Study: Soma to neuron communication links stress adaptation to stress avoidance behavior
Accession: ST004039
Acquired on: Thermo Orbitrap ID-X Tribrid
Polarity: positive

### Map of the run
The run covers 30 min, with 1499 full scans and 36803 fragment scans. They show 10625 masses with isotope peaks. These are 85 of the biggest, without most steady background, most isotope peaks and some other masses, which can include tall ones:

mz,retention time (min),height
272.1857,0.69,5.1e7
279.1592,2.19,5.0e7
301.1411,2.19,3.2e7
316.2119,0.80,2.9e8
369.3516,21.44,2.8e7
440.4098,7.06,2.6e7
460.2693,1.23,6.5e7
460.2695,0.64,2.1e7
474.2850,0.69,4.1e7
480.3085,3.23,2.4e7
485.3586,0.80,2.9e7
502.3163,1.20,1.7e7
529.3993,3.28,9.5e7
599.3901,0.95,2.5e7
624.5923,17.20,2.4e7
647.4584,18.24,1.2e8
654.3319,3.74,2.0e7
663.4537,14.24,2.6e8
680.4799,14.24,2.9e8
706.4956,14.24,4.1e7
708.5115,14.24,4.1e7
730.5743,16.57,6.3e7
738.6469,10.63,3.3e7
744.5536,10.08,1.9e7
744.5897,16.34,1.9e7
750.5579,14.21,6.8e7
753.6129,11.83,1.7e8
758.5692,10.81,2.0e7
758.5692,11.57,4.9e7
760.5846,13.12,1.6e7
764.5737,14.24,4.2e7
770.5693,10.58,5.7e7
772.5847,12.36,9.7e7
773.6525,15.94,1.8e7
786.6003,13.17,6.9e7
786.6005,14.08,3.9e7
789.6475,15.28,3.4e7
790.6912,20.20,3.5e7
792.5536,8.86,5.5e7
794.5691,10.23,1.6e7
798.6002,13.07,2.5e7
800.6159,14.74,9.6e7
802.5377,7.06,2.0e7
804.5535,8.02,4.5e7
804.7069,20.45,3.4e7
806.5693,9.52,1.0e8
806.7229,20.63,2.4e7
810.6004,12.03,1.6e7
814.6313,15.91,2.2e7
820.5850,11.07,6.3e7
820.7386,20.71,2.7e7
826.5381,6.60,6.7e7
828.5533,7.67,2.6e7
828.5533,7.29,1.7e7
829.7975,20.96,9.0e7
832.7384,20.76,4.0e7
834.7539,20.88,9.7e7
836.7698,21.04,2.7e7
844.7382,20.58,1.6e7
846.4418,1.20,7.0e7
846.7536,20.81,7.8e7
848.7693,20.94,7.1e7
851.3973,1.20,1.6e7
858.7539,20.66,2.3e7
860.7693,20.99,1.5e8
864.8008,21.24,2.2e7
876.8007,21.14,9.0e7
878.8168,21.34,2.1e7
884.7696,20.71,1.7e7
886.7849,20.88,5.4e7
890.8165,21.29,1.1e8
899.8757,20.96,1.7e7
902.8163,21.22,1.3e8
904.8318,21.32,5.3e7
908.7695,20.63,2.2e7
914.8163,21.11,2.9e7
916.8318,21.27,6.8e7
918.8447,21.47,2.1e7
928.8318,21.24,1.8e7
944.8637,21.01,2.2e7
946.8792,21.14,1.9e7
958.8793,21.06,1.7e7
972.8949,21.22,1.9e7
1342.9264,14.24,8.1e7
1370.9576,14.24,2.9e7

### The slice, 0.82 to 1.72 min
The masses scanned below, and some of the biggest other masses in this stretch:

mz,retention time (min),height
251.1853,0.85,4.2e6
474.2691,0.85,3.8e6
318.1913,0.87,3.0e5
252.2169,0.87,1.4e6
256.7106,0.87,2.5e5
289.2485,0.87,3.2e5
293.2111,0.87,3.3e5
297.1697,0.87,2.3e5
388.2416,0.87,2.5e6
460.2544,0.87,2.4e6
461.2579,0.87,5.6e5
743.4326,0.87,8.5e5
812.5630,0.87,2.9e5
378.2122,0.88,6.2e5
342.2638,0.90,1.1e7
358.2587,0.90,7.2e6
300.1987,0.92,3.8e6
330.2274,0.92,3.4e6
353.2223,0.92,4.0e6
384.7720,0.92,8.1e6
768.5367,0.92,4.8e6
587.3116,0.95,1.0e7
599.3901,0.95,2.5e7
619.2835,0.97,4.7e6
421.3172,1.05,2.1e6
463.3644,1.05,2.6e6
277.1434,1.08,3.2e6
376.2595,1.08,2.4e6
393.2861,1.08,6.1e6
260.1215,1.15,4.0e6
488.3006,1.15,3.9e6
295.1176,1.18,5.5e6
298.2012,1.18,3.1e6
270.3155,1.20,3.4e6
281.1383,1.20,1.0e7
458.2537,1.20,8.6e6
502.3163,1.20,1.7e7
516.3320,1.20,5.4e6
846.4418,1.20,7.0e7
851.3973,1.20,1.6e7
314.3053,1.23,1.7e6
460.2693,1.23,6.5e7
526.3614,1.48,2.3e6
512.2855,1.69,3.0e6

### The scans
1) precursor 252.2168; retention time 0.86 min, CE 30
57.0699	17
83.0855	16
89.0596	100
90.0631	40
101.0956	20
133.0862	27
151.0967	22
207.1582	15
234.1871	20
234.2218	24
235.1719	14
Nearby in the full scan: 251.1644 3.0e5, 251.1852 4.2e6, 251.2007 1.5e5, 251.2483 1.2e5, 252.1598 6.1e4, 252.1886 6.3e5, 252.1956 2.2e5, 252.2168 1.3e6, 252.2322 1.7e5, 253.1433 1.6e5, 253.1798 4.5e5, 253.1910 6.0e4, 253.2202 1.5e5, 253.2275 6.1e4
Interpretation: Mass differences fit C2H7N to 207.1582. Fragments with one fitting formula: 151.0967 C6H15O4+.

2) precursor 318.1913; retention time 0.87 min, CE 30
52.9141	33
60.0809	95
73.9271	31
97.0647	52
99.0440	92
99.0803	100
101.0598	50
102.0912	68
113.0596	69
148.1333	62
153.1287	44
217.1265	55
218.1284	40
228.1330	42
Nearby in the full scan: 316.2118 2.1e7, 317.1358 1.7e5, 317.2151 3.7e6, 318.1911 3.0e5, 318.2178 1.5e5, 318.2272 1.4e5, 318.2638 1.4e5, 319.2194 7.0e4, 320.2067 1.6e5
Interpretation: Ion formula C15H28NO6+; adduct and structure open. A better scan would help confirm this. (p = 0.97) The spectrum may be mixed.
Peaks: 97.0647 = C6H9O+ | 99.0440 = C5H7O2+ | 99.0803 = C6H11O+ | 101.0598 = C5H9O2+ | 113.0596 = C6H9O2+

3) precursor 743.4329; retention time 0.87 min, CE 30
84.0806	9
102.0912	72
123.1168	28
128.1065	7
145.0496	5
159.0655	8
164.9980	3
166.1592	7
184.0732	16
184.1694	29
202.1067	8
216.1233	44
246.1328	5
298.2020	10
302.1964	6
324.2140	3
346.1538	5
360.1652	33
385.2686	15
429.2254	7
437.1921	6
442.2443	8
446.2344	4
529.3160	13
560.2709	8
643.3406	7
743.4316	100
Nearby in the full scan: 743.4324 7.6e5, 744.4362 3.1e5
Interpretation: Fragments with one fitting formula: 166.1592 C11H20N+, 145.0496 C6H9O4+, 128.1065 C7H14NO+, 123.1168 C9H15+, 102.0912 C5H12NO+, 84.0806 C5H10N+.

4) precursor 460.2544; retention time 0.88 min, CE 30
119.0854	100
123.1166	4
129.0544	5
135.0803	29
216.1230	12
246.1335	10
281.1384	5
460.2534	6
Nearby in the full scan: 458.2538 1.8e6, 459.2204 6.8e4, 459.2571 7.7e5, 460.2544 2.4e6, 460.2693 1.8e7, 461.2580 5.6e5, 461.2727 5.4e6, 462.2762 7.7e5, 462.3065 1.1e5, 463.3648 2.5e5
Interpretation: Formula candidates: C22H38NO9+, score 0.92. If right, neutral C22H34O9, [M+NH4]+. If C22H38NO9+: fragments: 281.1384 C15H21O5+, 246.1335 C11H20NO5+, 216.1230 C10H18NO4+, 135.0803 C9H11O+, 129.0544 C6H9O3+, 123.1166 C9H15+, 119.0854 C9H11+. The spectrum may be mixed.

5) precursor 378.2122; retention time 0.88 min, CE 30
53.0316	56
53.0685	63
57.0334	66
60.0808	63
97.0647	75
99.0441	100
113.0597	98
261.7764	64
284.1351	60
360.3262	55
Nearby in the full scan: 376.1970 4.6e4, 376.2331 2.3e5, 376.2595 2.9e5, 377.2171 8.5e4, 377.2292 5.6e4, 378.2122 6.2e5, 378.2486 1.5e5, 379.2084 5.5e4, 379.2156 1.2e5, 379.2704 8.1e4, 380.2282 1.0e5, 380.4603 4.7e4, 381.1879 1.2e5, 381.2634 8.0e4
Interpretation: Ion formula probably C17H32NO8+. (p = 0.65).
Peaks: 57.0334 = C3H5O+ | 60.0808 = C3H10N+ | 97.0647 = C6H9O+ | 99.0441 = C5H7O2+ | 113.0597 = C6H9O2+

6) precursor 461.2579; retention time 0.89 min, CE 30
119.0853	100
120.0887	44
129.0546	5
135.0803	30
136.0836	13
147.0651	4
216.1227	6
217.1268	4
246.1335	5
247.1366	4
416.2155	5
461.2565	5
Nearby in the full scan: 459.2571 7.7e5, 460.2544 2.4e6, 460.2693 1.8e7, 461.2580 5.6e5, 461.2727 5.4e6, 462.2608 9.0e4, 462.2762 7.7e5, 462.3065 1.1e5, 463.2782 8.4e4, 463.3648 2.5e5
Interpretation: Fragments with one fitting formula: 135.0803 C9H11O+, 119.0853 C9H11+. The spectrum may be mixed.

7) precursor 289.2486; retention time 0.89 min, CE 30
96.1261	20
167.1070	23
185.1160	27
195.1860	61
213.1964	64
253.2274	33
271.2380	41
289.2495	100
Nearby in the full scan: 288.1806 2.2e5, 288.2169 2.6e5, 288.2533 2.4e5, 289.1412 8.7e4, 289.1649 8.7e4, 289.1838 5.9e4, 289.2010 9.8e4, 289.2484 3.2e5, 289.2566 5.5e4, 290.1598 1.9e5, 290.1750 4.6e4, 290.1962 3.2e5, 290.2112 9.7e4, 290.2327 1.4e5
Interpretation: Ion formula C15H33N2O3+; adduct and structure open. This ion alone may not settle the call. (p = 0.97).
Peaks: 195.1860 = C12H23N2+ | 213.1964 = C12H25N2O+ loss of C3H8O2 | 253.2274 = C15H29N2O+ loss of 2 H2O | 271.2380 = C15H31N2O2+ loss of H2O | 289.2495 = precursor

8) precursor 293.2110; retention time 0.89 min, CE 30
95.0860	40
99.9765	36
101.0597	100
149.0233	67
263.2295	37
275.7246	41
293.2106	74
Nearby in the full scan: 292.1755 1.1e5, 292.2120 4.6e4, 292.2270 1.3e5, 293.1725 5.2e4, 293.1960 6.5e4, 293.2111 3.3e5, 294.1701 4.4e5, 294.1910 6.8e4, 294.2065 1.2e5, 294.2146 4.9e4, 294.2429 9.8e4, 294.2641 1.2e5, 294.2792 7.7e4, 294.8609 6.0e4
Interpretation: Ion formula probably C18H29O3+. A better scan would help confirm this.

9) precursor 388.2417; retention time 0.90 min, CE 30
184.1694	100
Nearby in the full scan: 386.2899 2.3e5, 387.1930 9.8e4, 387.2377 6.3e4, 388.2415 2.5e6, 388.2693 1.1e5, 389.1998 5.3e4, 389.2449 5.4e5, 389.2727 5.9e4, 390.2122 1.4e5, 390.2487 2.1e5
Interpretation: Formula candidates: C22H34N3OS+, score 0.74. If right, neutral C22H33N3OS, [M+H]+.

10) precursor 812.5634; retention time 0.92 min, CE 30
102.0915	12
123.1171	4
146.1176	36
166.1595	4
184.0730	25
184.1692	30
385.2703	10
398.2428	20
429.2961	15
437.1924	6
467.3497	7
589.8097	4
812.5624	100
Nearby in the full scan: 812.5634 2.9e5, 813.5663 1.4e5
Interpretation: Fragments with one fitting formula: 146.1176 C7H16NO2+, 123.1171 C9H15+, 102.0915 C5H12NO+.

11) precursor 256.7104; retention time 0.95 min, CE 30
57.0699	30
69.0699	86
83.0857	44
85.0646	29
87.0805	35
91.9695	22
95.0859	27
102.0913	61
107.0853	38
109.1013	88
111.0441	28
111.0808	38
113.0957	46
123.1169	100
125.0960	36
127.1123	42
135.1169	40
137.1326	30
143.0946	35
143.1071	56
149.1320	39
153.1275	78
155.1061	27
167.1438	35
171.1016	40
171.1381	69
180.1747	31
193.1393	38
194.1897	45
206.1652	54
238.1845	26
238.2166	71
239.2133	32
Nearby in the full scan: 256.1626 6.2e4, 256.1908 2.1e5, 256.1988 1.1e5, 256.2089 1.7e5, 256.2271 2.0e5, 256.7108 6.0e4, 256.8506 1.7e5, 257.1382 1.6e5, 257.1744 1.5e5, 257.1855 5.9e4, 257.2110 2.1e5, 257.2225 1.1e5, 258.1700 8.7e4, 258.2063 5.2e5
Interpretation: Unknown. The spectrum may be mixed.

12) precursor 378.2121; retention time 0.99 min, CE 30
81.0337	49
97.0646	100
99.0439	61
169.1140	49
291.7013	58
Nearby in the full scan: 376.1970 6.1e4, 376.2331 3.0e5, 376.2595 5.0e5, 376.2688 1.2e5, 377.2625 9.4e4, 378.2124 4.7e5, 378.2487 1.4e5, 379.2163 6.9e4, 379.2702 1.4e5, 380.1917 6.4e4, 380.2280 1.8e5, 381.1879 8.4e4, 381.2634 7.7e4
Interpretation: Likely formula C17H28O8 ([M+NH4]+, ion C17H32NO8+). A better scan would help confirm this. (p = 0.86).
Ranked candidates for C17H28O8 [M+NH4]+: C(OCC(COCC1CO1)(COCC1CO1)COCC1CO1)C1CO1: 34% | CCC(=O)OCC(COC(=O)CC)(COC(=O)CC)COC(=O)CC: 5% | other: 61%
Peaks: 81.0337 = C5H5O+ | 97.0646 = C6H9O+ | 99.0439 = C5H7O2+

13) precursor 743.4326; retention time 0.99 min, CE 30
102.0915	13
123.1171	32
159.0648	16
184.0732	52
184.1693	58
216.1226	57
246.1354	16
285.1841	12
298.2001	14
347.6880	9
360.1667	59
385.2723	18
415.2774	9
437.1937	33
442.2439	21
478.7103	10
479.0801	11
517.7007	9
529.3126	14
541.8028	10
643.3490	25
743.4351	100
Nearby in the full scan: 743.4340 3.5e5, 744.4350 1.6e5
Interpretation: Fragments with one fitting formula: 159.0648 C7H11O4+, 123.1171 C9H15+, 102.0915 C5H12NO+.

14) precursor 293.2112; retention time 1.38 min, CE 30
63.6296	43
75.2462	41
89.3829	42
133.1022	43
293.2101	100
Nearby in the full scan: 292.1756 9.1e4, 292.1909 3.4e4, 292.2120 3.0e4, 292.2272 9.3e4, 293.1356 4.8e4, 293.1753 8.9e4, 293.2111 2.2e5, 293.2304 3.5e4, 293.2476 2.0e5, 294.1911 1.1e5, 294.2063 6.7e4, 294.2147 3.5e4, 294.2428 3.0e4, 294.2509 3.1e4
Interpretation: Ion formula C18H29O3+; adduct and structure open. A better scan would help confirm this. The spectrum may be mixed.

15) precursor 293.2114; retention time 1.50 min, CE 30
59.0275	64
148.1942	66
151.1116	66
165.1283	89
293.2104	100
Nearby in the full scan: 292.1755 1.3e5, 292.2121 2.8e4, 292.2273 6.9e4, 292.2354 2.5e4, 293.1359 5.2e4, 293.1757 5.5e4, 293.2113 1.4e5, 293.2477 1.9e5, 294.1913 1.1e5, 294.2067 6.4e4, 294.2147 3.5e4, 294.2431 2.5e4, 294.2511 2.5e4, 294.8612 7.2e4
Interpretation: Ion formula C18H29O3+; adduct and structure open. A better scan would help confirm this. The spectrum may be mixed.

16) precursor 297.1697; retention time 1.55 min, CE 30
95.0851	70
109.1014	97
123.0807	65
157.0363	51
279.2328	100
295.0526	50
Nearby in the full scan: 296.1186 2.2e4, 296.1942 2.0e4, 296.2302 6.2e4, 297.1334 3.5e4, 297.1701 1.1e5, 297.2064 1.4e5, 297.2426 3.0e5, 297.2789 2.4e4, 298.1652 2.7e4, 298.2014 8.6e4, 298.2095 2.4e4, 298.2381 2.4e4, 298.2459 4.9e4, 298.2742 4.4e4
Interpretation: Ion formula probably C16H25O5+. This ion alone may not settle the call. (p = 0.62) The spectrum may be mixed.
Peaks: 95.0851 = C7H11+ | 109.1014 = C8H13+ | 123.0807 = C8H11O+

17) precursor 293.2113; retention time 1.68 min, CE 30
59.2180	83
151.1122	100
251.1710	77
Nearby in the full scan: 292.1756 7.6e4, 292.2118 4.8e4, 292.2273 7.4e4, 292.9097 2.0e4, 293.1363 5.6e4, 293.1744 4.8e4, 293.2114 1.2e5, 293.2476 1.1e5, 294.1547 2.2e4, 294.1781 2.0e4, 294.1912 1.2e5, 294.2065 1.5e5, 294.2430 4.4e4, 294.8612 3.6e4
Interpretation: Ion formula probably C18H29O3+. A better scan would help confirm this. The spectrum may be mixed.

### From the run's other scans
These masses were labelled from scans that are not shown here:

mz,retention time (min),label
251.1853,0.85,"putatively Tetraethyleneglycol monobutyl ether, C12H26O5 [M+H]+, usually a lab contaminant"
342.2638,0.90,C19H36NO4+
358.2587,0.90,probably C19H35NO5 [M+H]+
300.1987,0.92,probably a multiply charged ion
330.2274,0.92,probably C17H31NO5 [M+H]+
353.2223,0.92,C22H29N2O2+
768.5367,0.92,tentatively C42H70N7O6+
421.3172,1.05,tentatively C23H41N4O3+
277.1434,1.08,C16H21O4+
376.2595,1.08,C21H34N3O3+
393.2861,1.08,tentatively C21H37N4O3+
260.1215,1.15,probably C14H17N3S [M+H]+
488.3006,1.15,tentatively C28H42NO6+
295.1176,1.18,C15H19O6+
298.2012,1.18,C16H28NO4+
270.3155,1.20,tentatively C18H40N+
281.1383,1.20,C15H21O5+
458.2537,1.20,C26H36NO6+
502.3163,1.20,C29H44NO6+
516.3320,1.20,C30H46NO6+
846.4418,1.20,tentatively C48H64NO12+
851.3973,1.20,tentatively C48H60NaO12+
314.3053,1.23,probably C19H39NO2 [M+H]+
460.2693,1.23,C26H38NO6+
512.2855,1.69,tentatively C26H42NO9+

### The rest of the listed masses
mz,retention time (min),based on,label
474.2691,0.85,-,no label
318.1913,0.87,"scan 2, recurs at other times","probably C15H28NO6+ (the spectrum may be mixed) (perhaps background, or a peak's tail)"
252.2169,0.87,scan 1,no label
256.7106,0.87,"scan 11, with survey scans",probably an isotope peak of 256.2087
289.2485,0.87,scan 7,probably C15H33N2O3+
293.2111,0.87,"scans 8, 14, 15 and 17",tentatively C18H29O3+
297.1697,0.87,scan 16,tentatively C16H25O5+ (the spectrum may be mixed)
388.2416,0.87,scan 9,no label
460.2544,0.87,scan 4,no label
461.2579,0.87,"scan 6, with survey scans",probably an isotope peak of 460.2544
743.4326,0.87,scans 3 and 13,no label
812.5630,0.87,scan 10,no label
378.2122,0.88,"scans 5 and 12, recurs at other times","probably C17H28O8 [M+NH4]+ (perhaps background, or a peak's tail)"
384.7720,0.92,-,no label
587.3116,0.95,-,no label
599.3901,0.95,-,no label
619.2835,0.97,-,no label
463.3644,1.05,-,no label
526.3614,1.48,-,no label